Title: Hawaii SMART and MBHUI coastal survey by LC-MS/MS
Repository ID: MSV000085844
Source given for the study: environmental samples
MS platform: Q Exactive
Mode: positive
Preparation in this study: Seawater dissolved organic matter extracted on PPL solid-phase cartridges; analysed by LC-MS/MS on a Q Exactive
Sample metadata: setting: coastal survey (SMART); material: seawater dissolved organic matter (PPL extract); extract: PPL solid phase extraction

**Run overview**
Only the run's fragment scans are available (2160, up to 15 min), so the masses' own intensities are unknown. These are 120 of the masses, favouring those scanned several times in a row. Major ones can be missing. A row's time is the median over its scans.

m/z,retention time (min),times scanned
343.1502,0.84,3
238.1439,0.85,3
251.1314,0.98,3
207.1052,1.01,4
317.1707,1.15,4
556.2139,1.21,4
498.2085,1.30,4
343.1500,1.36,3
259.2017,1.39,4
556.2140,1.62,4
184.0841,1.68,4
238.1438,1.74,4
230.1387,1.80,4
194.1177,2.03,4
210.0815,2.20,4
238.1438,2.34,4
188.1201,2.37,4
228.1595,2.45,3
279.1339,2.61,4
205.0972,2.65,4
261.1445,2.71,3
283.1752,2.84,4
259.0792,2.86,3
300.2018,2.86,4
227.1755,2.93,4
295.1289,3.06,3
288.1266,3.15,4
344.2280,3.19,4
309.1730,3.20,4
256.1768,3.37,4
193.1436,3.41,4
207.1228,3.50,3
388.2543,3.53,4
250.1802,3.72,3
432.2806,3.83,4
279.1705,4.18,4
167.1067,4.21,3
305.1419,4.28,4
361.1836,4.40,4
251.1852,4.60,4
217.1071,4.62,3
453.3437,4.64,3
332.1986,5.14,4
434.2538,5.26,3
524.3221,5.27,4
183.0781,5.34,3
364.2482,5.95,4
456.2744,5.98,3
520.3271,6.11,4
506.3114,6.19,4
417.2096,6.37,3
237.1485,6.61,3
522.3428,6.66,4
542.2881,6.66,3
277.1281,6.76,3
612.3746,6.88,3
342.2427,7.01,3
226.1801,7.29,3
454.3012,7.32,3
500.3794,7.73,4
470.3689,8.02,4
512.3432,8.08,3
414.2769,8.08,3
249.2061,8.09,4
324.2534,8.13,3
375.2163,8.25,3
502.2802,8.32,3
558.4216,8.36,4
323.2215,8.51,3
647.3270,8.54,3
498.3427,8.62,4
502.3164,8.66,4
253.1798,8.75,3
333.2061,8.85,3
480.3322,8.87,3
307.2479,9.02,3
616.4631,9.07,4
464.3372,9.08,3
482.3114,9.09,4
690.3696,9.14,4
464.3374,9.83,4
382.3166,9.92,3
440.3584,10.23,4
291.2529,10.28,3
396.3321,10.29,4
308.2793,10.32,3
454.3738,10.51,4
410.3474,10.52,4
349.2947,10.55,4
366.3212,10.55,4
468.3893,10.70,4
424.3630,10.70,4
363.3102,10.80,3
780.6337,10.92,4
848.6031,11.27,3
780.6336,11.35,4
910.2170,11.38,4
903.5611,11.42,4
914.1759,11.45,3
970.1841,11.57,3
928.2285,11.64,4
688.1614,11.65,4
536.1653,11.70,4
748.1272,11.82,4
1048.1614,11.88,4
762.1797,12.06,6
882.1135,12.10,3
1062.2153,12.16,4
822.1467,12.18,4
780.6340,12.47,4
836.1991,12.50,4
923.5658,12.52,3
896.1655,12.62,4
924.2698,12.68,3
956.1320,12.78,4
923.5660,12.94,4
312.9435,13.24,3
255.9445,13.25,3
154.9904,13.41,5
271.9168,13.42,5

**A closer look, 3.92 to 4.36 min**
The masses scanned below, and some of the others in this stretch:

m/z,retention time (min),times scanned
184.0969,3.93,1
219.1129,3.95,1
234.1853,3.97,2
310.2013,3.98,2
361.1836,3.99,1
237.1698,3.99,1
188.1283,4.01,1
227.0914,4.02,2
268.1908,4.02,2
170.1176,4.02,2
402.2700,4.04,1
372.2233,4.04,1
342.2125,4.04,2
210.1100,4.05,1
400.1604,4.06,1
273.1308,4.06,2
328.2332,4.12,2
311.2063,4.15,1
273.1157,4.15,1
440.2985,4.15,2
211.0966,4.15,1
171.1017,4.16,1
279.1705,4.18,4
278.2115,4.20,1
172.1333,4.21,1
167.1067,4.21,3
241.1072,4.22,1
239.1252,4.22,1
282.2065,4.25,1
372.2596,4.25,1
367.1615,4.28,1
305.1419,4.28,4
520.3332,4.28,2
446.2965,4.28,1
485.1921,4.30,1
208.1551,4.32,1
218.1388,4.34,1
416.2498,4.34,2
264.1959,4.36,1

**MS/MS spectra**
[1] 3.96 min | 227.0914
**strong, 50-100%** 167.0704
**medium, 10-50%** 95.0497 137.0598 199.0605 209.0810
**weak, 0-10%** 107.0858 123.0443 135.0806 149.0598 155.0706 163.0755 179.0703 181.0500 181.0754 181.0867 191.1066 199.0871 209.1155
Ion C11H15O5+, likely [M+H]+ of C11H14O5; structure open.
Peak formulas, by exact mass: 95.0497 = C6H7O+; 107.0858 = C8H11+; 123.0443 = C7H7O2+; 135.0806 = C9H11O+ loss of C2H4O4; 137.0598 = C8H9O2+ loss of C3H6O3; 149.0598 = C9H9O2+ loss of C2H6O3; 155.0706 = C8H11O3+ loss of C3H4O2; 163.0755 = C10H11O2+ loss of CH2O2 + H2O; 167.0704 = C9H11O3+ loss of C2H4O2; 179.0703 = C10H11O3+ loss of CH4O2; 181.0500 = C9H9O4+ loss of C2H6O; 181.0867 = C10H13O3+ loss of CH2O2; 199.0605 = C9H11O5+ loss of C2H4; 209.0810 = C11H13O4+ loss of H2O

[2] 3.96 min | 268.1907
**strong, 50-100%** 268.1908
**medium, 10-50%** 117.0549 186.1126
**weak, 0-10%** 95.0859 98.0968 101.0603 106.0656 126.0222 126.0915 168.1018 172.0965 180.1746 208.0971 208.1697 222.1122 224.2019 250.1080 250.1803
Composition C15H26NO3+; not identified further.
Peak formulas, by exact mass: 117.0549 = C5H9O3+; 126.0915 = C7H12NO+; 168.1018 = C9H14NO2+; 180.1746 = C12H22N+ loss of C3H4O3; 186.1126 = C9H16NO3+ loss of C6H10; 208.1697 = C13H22NO+ loss of C2H4O2; 250.1803 = C15H24NO2+ loss of H2O; 268.1908 = precursor

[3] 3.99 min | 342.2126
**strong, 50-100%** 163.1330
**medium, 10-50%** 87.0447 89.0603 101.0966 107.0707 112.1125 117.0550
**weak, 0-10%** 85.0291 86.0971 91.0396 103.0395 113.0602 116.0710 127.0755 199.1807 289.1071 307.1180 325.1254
Ion C14H32NO8+, likely [M+NH4]+ of C14H28O8; structure open.
Ranked candidates for C14H28O8 [M+NH4]+: CCCCOCCOCCOC1OC(CO)C(O)C(O)C1O, p=0.43; other, p=0.57
Peak formulas, by exact mass: 85.0291 = C4H5O2+; 87.0447 = C4H7O2+; 89.0603 = C4H9O2+; 101.0966 = C6H13O+; 103.0395 = C4H7O3+; 107.0707 = C4H11O3+; 113.0602 = C6H9O2+; 117.0550 = C5H9O3+; 127.0755 = C7H11O2+; 163.1330 = C8H19O3+

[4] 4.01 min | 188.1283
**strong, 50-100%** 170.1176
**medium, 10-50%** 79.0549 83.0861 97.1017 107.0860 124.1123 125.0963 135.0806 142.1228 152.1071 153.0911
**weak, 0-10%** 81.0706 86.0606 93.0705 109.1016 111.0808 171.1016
[M+H]+ of C9H17NO3; best candidate, uncertain: 9-amino-9-oxononanoic acid, NC(=O)CCCCCCCC(=O)O. Likely class: Fatty Acyls.
Ranked candidates for C9H17NO3 [M+H]+: 9-amino-9-oxononanoic acid, NC(=O)CCCCCCCC(=O)O, p=0.53; 8-amino-7-oxononanoic acid, CC(N)C(=O)CCCCCC(=O)O, p=0.07; 8-amino-2-methyl-8-oxooctanoic acid, CC(CCCCCC(N)=O)C(=O)O, p=0.05; other, p=0.35
Peak formulas, by exact mass: 79.0549 = C6H7+; 83.0861 = C6H11+; 93.0705 = C7H9+; 97.1017 = C7H13+ loss of C2H5NO3; 107.0860 = C8H11+; 109.1016 = C8H13+ loss of CH5NO3; 111.0808 = C7H11O+ loss of C2H7NO2; 124.1123 = C8H14N+ loss of CH2O2 + H2O; 125.0963 = C8H13O+ loss of CH5NO2; 135.0806 = C9H11O+ loss of 2 H2O + NH3; 142.1228 = C8H16NO+ loss of CH2O2; 152.1071 = C9H14NO+ loss of 2 H2O; 153.0911 = C9H13O2+ loss of H2O + NH3; 170.1176 = C9H16NO2+ loss of H2O; 171.1016 = C9H15O3+ loss of NH3

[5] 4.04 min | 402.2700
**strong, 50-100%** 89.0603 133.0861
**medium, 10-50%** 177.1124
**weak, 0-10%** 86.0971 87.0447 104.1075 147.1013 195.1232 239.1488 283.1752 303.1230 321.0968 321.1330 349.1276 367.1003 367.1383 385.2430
Ion C17H40NO9+, likely [M+NH4]+ of C17H36O9; structure open. Likely class: Organooxygen compounds.
Peak formulas, by exact mass: 87.0447 = C4H7O2+; 89.0603 = C4H9O2+; 133.0861 = C6H13O3+; 177.1124 = C8H17O4+; 239.1488 = C10H23O6+; 385.2430 = C17H37O9+ loss of NH3

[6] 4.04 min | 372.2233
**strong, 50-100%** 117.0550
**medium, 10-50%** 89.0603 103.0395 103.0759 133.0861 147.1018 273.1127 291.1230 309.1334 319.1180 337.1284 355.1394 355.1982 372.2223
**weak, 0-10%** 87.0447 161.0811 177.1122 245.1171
Tentatively COC(=O)COCCOCCOCCOCCOCCOCCO or a related isomer (C15H30O9, [M+NH4]+).
Ranked candidates for C15H30O9 [M+NH4]+: COC(=O)COCCOCCOCCOCCOCCOCCO, p=0.16; O=C(O)CCOCCOCCOCCOCCOCCOCCO, p=0.04; other, p=0.80
Peak formulas, by exact mass: 87.0447 = C4H7O2+; 89.0603 = C4H9O2+; 103.0395 = C4H7O3+; 103.0759 = C5H11O2+; 117.0550 = C5H9O3+; 133.0861 = C6H13O3+; 147.1018 = C7H15O3+; 161.0811 = C7H13O4+; 177.1122 = C8H17O4+; 355.1982 = C15H31O9+ loss of NH3; 372.2223 = precursor

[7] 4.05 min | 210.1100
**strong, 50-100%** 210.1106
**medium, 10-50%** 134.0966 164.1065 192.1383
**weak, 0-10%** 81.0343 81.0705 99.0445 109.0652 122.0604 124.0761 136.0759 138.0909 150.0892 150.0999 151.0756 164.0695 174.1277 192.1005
Elutes with scan 4, and together they fit one molecule, C9H17NO3, as [M+H]+ there and [M+Na]+ here. So this ion is probably C9H17NNaO3+.
Peak formulas, by exact mass: 81.0343 = C5H5O+; 81.0705 = C6H9+; 99.0445 = C5H7O2+; 109.0652 = C7H9O+; 122.0604 = C7H8NO+; 124.0761 = C7H10NO+; 134.0966 = C9H12N+; 136.0759 = C8H10NO+; 138.0909 = C8H12NO+; 150.0892 = C7H13NNaO+ loss of C2H4O2; 151.0756 = C9H11O2+; 164.0695 = C7H11NNaO2+ loss of C2H6O; 192.1005 = C9H15NNaO2+ loss of H2O; 210.1106 = precursor

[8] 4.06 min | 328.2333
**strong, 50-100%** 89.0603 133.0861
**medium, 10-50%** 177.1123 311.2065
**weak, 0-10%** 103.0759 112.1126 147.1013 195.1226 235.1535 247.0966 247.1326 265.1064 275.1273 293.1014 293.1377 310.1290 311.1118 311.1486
Ion C14H34NO7+, likely [M+NH4]+ of C14H30O7; structure open. Likely class: Organooxygen compounds.
Ranked candidates for C14H30O7 [M+NH4]+: OCCCOCCOCCOCCOCCOCCCO, p=0.10; OCCCOCCCOCCOCCOCCOCCO (in silico), p=0.05; CC(O)COC(C)COCCOCCOCCOCCO (in silico), p=0.04; other, p=0.81
Peak formulas, by exact mass: 89.0603 = C4H9O2+; 103.0759 = C5H11O2+; 133.0861 = C6H13O3+; 147.1013 = C7H15O3+; 177.1123 = C8H17O4+; 195.1226 = C8H19O5+; 311.2065 = C14H31O7+ loss of NH3

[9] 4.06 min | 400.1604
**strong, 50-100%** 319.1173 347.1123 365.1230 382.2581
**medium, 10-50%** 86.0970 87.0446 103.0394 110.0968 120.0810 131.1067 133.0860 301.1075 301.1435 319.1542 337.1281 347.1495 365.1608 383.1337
Composition C18H26NO9+; not identified further.
Peak formulas, by exact mass: 87.0446 = C4H7O2+; 103.0394 = C4H7O3+; 131.1067 = C7H15O2+; 133.0860 = C6H13O3+; 301.1075 = C17H17O5+; 319.1173 = C17H19O6+; 337.1281 = C17H21O7+ loss of CH5NO2; 347.1123 = C18H19O7+ loss of 2 H2O + NH3; 365.1230 = C18H21O8+ loss of H2O + NH3; 383.1337 = C18H23O9+ loss of NH3

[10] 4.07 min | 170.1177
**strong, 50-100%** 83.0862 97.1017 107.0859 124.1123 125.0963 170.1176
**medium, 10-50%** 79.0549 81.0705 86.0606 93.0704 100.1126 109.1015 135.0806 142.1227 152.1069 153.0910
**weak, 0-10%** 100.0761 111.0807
Comes out with scan 4, and together they fit one molecule, C9H17NO3, as [M+H]+ there and [M+H-H2O]+ here. That would make the ion C9H16NO2+.
Peak formulas, by exact mass: 79.0549 = C6H7+ loss of C3H9NO2; 81.0705 = C6H9+ loss of C3H7NO2; 83.0862 = C6H11+ loss of C3H5NO2; 86.0606 = C4H8NO+ loss of C5H8O; 93.0704 = C7H9+ loss of C2H7NO2; 97.1017 = C7H13+ loss of C2H3NO2; 100.0761 = C5H10NO+ loss of C4H6O; 100.1126 = C6H14N+ loss of C3H2O2; 107.0859 = C8H11+ loss of CH5NO2; 109.1015 = C8H13+ loss of CH3NO2; 111.0807 = C7H11O+ loss of C2H5NO; 124.1123 = C8H14N+ loss of CH2O2; 125.0963 = C8H13O+ loss of CH3NO; 135.0806 = C9H11O+ loss of H2O + NH3; 142.1227 = C8H16NO+ loss of CO; 152.1069 = C9H14NO+ loss of H2O; 153.0910 = C9H13O2+ loss of NH3; 170.1176 = precursor

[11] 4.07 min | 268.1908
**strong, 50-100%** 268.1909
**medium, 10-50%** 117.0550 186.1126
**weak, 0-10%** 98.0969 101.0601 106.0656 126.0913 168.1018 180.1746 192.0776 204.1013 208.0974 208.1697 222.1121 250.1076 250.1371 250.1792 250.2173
Composition C15H26NO3+; not identified further.
Peak formulas, by exact mass: 98.0969 = C6H12N+; 101.0601 = C5H9O2+; 106.0656 = C7H8N+; 117.0550 = C5H9O3+; 126.0913 = C7H12NO+; 168.1018 = C9H14NO2+; 180.1746 = C12H22N+ loss of C3H4O3; 186.1126 = C9H16NO3+ loss of C6H10; 208.1697 = C13H22NO+ loss of C2H4O2; 268.1909 = precursor

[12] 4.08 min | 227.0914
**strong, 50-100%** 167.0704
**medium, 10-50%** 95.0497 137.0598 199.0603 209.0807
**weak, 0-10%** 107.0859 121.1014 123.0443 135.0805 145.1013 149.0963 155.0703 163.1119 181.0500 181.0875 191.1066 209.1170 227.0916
Ion C11H15O5+, likely [M+H]+ of C11H14O5; structure open.
Peak formulas, by exact mass: 95.0497 = C6H7O+; 107.0859 = C8H11+; 121.1014 = C9H13+; 123.0443 = C7H7O2+; 135.0805 = C9H11O+ loss of C2H4O4; 137.0598 = C8H9O2+ loss of C3H6O3; 149.0963 = C10H13O+ loss of CH2O4; 155.0703 = C8H11O3+ loss of C3H4O2; 167.0704 = C9H11O3+ loss of C2H4O2; 181.0500 = C9H9O4+ loss of C2H6O; 199.0603 = C9H11O5+ loss of C2H4; 209.0807 = C11H13O4+ loss of H2O; 227.0916 = precursor

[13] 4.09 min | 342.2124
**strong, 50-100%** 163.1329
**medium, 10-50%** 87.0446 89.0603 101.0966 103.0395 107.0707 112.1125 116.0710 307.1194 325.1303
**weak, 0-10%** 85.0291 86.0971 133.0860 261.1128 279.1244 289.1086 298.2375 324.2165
Composition C14H32NO8+; not identified further.
Peak formulas, by exact mass: 85.0291 = C4H5O2+; 87.0446 = C4H7O2+; 89.0603 = C4H9O2+; 101.0966 = C6H13O+; 103.0395 = C4H7O3+; 107.0707 = C4H11O3+; 133.0860 = C6H13O3+; 163.1329 = C8H19O3+

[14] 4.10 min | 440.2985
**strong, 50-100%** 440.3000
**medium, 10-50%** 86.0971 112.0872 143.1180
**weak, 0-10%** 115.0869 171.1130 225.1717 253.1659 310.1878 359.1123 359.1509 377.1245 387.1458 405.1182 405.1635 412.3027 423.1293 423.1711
Ion C20H38N7O4+, likely [M+H]+ of C20H37N7O4; structure open. Likely class: Carboxylic acids and derivatives.
Peak formulas, by exact mass: 86.0971 = C5H12N+; 112.0872 = C5H10N3+; 115.0869 = C5H11N2O+; 143.1180 = C7H15N2O+; 171.1130 = C8H15N2O2+; 225.1717 = C11H21N4O+; 253.1659 = C12H21N4O2+; 310.1878 = C14H24N5O3+; 412.3027 = C19H38N7O3+ loss of CO; 440.3000 = precursor

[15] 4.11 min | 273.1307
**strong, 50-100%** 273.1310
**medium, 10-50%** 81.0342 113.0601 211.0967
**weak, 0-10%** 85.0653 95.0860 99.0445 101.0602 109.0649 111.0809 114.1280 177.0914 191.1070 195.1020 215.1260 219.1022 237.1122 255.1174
Tentative composition C11H22NaO6+.
Peak formulas, by exact mass: 81.0342 = C5H5O+; 95.0860 = C7H11+; 99.0445 = C5H7O2+; 101.0602 = C5H9O2+; 113.0601 = C6H9O2+; 195.1020 = C11H15O3+; 215.1260 = C9H20NaO4+ loss of C2H2O2; 273.1310 = precursor

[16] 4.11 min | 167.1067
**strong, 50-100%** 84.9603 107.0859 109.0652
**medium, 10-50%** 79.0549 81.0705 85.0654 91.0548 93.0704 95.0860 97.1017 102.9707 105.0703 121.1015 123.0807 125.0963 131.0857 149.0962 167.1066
Composition C10H15O2+; not identified further.
Peak formulas, by exact mass: 79.0549 = C6H7+ loss of C4H8O2; 81.0705 = C6H9+ loss of C4H6O2; 85.0654 = C5H9O+ loss of C5H6O; 91.0548 = C7H7+ loss of C3H8O2; 93.0704 = C7H9+ loss of C3H6O2; 95.0860 = C7H11+ loss of C3H4O2; 97.1017 = C7H13+ loss of C3H2O2; 105.0703 = C8H9+ loss of C2H6O2; 107.0859 = C8H11+ loss of C2H4O2; 109.0652 = C7H9O+ loss of C3H6O; 121.1015 = C9H13+ loss of CH2O2; 123.0807 = C8H11O+ loss of C2H4O; 125.0963 = C8H13O+ loss of C2H2O; 131.0857 = C10H11+ loss of 2 H2O; 149.0962 = C10H13O+ loss of H2O; 167.1066 = precursor

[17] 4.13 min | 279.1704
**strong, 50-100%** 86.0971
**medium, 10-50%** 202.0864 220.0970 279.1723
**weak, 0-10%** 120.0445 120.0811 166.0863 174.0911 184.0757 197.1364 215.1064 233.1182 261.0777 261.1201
Ion C15H23N2O3+, likely [M+H]+ of C15H22N2O3; structure open.
Peak formulas, by exact mass: 86.0971 = C5H12N+; 120.0811 = C8H10N+; 166.0863 = C9H12NO2+; 184.0757 = C12H10NO+; 202.0864 = C12H12NO2+; 215.1064 = C14H15O2+; 220.0970 = C12H14NO3+ loss of C3H9N; 279.1723 = precursor

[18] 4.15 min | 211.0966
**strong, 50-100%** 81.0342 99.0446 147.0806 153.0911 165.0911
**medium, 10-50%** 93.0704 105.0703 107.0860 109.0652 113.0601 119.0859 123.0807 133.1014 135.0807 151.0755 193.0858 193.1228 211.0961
Composition C11H15O4+; not identified further.
Peak formulas, by exact mass: 81.0342 = C5H5O+; 93.0704 = C7H9+; 99.0446 = C5H7O2+; 105.0703 = C8H9+; 107.0860 = C8H11+; 109.0652 = C7H9O+; 113.0601 = C6H9O2+ loss of C5H6O2; 119.0859 = C9H11+ loss of C2H4O4; 123.0807 = C8H11O+ loss of C3H4O3; 133.1014 = C10H13+ loss of CH2O4; 135.0807 = C9H11O+ loss of C2H4O3; 147.0806 = C10H11O+ loss of CH2O2 + H2O; 151.0755 = C9H11O2+ loss of C2H4O2; 153.0911 = C9H13O2+ loss of C2H2O2; 165.0911 = C10H13O2+ loss of CH2O2; 193.0858 = C11H13O3+ loss of H2O; 211.0961 = precursor

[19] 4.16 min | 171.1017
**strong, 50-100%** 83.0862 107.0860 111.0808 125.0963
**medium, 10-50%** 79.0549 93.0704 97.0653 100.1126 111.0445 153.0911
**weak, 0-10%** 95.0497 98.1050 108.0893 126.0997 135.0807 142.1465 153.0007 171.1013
Ion C9H15O3+, likely [M+H]+ of C9H14O3; structure open.
Peak formulas, by exact mass: 79.0549 = C6H7+ loss of C3H8O3; 83.0862 = C6H11+ loss of C3H4O3; 93.0704 = C7H9+ loss of C2H6O3; 95.0497 = C6H7O+ loss of C3H8O2; 97.0653 = C6H9O+ loss of C3H6O2; 107.0860 = C8H11+ loss of CH2O2 + H2O; 111.0445 = C6H7O2+ loss of C3H8O; 111.0808 = C7H11O+ loss of C2H4O2; 125.0963 = C8H13O+ loss of CH2O2; 135.0807 = C9H11O+ loss of 2 H2O; 153.0911 = C9H13O2+ loss of H2O; 171.1013 = precursor

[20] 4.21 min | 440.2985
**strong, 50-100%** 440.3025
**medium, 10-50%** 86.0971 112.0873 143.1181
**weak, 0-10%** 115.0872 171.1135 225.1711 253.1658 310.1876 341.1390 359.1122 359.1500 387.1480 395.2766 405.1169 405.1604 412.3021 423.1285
Low-mass fragments fit 171.1135 C8H15N2O2+, 143.1181 C7H15N2O+, 115.0872 C5H11N2O+, 112.0873 C5H10N3+, 86.0971 C5H12N+. Often a marker: 86.0971 (leucine or isoleucine immonium); isomers are possible. Tentative formulas, best first: C20H38N7O4+ 0.32. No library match.

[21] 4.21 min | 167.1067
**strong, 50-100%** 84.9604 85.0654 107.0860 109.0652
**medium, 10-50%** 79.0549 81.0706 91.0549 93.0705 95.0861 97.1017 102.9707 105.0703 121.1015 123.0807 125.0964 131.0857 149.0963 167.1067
Composition C10H15O2+; not identified further.
Peak formulas, by exact mass: 79.0549 = C6H7+ loss of C4H8O2; 81.0706 = C6H9+ loss of C4H6O2; 85.0654 = C5H9O+ loss of C5H6O; 91.0549 = C7H7+ loss of C3H8O2; 93.0705 = C7H9+ loss of C3H6O2; 95.0861 = C7H11+ loss of C3H4O2; 97.1017 = C7H13+ loss of C3H2O2; 105.0703 = C8H9+ loss of C2H6O2; 107.0860 = C8H11+ loss of C2H4O2; 109.0652 = C7H9O+ loss of C3H6O; 121.1015 = C9H13+ loss of CH2O2; 123.0807 = C8H11O+ loss of C2H4O; 125.0964 = C8H13O+ loss of C2H2O; 131.0857 = C10H11+ loss of 2 H2O; 149.0963 = C10H13O+ loss of H2O; 167.1067 = precursor

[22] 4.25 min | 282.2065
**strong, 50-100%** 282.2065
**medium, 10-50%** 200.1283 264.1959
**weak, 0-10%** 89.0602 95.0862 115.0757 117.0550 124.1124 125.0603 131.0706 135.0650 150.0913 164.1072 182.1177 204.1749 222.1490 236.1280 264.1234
Composition C16H28NO3+; not identified further.
Peak formulas, by exact mass: 95.0862 = C7H11+; 117.0550 = C5H9O3+; 125.0603 = C7H9O2+; 131.0706 = C6H11O3+; 150.0913 = C9H12NO+; 164.1072 = C10H14NO+; 182.1177 = C10H16NO2+; 200.1283 = C10H18NO3+ loss of C6H10; 264.1959 = C16H26NO2+ loss of H2O; 282.2065 = precursor

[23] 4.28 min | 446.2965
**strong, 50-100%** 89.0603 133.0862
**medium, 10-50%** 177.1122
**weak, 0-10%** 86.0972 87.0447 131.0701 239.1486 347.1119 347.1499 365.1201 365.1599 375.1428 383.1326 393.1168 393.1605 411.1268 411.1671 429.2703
Ion C19H44NO10+, likely [M+NH4]+ of C19H40O10; structure open. Likely class: Organooxygen compounds.
Ranked candidates for C19H40O10 [M+NH4]+: CC(O)COCCOCCOCCOCCOCCOCCOCCOCCO, p=0.27; CC(CO)OCCOCCOCCOCCOCCOCCOCCOCCO (in silico), p=0.09; nonaethylene glycol monomethyl ether, COCCOCCOCCOCCOCCOCCOCCOCCOCCO, p=0.07; OCCCOCCOCCOCCOCCOCCOCCOCCOCCO (in silico), p=0.04; other, p=0.53
Peak formulas, by exact mass: 87.0447 = C4H7O2+; 89.0603 = C4H9O2+; 133.0862 = C6H13O3+; 177.1122 = C8H17O4+; 429.2703 = C19H41O10+ loss of NH3

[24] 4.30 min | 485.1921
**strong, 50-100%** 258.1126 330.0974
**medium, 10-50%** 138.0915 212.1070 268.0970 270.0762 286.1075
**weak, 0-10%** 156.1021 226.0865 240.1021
Tentative formulas, best first: C25H29N2O8+ 0.81. If C25H29N2O8+: assigned ions: 330.0974 C17H16NO6+, 286.1075 C16H16NO4+, 270.0762 C15H12NO4+, 268.0970 C16H14NO3+, 258.1126 C15H16NO3+, 240.1021 C15H14NO2+, 226.0865 C14H12NO2+, 212.1070 C14H14NO+, 156.1021 C8H14NO2+, 138.0915 C8H12NO+. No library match.

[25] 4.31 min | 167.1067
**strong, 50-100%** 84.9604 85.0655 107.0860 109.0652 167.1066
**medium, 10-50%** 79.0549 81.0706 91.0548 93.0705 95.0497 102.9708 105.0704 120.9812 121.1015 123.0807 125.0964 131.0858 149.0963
Composition C10H15O2+; not identified further.
Peak formulas, by exact mass: 79.0549 = C6H7+ loss of C4H8O2; 81.0706 = C6H9+ loss of C4H6O2; 85.0655 = C5H9O+ loss of C5H6O; 91.0548 = C7H7+ loss of C3H8O2; 93.0705 = C7H9+ loss of C3H6O2; 95.0497 = C6H7O+ loss of C4H8O; 105.0704 = C8H9+ loss of C2H6O2; 107.0860 = C8H11+ loss of C2H4O2; 109.0652 = C7H9O+ loss of C3H6O; 121.1015 = C9H13+ loss of CH2O2; 123.0807 = C8H11O+ loss of C2H4O; 125.0964 = C8H13O+ loss of C2H2O; 131.0858 = C10H11+ loss of 2 H2O; 149.0963 = C10H13O+ loss of H2O; 167.1066 = precursor

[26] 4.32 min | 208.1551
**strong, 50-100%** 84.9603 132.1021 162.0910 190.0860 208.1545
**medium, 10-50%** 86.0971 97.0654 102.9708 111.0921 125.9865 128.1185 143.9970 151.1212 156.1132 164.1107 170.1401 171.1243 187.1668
Low-mass fragments fit 170.1401 C7H16N5+, 132.1021 C6H14NO2+, 128.1185 C6H14N3+, 111.0921 C6H11N2+, 86.0971 C5H12N+. Often a marker: 86.0971 (leucine or isoleucine immonium); isomers are possible. No formula scored well. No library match.

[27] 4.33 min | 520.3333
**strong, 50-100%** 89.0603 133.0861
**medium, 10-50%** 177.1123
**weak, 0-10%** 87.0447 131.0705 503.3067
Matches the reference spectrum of undecaethylene glycol. Formula C22H46O12, ion [M+NH4]+, structure OCCOCCOCCOCCOCCOCCOCCOCCOCCOCCOCCO. Stereochemistry is not determined. Class: Organic oxygen compounds / Organooxygen compounds.
Peak formulas, by exact mass: 87.0447 = C4H7O2+; 89.0603 = C4H9O2+; 131.0705 = C6H11O3+; 133.0861 = C6H13O3+; 177.1123 = C8H17O4+; 503.3067 = C22H47O12+ loss of NH3

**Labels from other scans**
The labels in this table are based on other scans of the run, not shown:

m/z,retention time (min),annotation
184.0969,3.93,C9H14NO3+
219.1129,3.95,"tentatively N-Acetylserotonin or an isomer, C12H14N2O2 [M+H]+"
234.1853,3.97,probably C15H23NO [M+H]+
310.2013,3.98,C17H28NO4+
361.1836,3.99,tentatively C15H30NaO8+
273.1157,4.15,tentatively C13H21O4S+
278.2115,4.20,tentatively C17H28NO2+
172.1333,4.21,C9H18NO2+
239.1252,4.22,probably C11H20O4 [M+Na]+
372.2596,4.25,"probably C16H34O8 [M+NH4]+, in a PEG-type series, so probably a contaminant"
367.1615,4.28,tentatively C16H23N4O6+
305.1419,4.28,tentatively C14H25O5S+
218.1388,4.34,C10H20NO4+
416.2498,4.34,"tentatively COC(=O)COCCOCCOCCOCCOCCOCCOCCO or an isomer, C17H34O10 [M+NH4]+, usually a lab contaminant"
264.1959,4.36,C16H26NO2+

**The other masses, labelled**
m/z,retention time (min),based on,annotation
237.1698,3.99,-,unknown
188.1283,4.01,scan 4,"tentatively 9-amino-9-oxononanoic acid, C9H17NO3 [M+H]+"
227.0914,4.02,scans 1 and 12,probably C11H14O5 [M+H]+
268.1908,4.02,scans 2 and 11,C15H26NO3+
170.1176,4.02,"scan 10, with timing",probably [M+H-H2O]+ of the molecule that gives 188.1283 (tentatively 9-amino-9-oxononanoic acid)
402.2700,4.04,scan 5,probably C17H36O9 [M+NH4]+
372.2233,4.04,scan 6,"tentatively COC(=O)COCCOCCOCCOCCOCCOCCO or an isomer, C15H30O9 [M+NH4]+, usually a lab contaminant"
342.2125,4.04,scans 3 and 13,probably C14H28O8 [M+NH4]+
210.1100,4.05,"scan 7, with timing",probably [M+Na]+ of the molecule that gives 188.1283 (tentatively 9-amino-9-oxononanoic acid)
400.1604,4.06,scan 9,C18H26NO9+
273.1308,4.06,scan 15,tentatively C11H22NaO6+
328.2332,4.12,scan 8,"probably C14H30O7 [M+NH4]+, in a PEG-type series, so probably a contaminant"
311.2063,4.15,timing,"probably [M+H]+ of the molecule that gives 328.2332 (C14H30O7), in a PEG-type series, so probably a contaminant"
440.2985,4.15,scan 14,probably C20H37N7O4 [M+H]+
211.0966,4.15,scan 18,C11H15O4+
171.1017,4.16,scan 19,probably C9H14O3 [M+H]+
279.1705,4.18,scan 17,probably C15H22N2O3 [M+H]+
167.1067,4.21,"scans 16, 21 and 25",C10H15O2+
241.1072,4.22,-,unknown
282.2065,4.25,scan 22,C16H28NO3+
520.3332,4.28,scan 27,"putatively undecaethylene glycol, C22H46O12 [M+NH4]+, usually a lab contaminant"
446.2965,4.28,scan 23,probably C19H40O10 [M+NH4]+
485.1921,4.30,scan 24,unknown
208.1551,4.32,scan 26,unknown

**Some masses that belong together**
- At 4.01 min, 3 masses probably come from one molecule, tentatively 9-amino-9-oxononanoic acid (C9H17NO3): 188.1283 [M+H]+, 210.1100 [M+Na]+ and 170.1176 [M+H-H2O]+.
- At 4.12 min, 2 masses probably come from one molecule, C14H30O7, in a PEG-type series, so probably a contaminant: 328.2332 [M+NH4]+ and 311.2063 [M+H]+.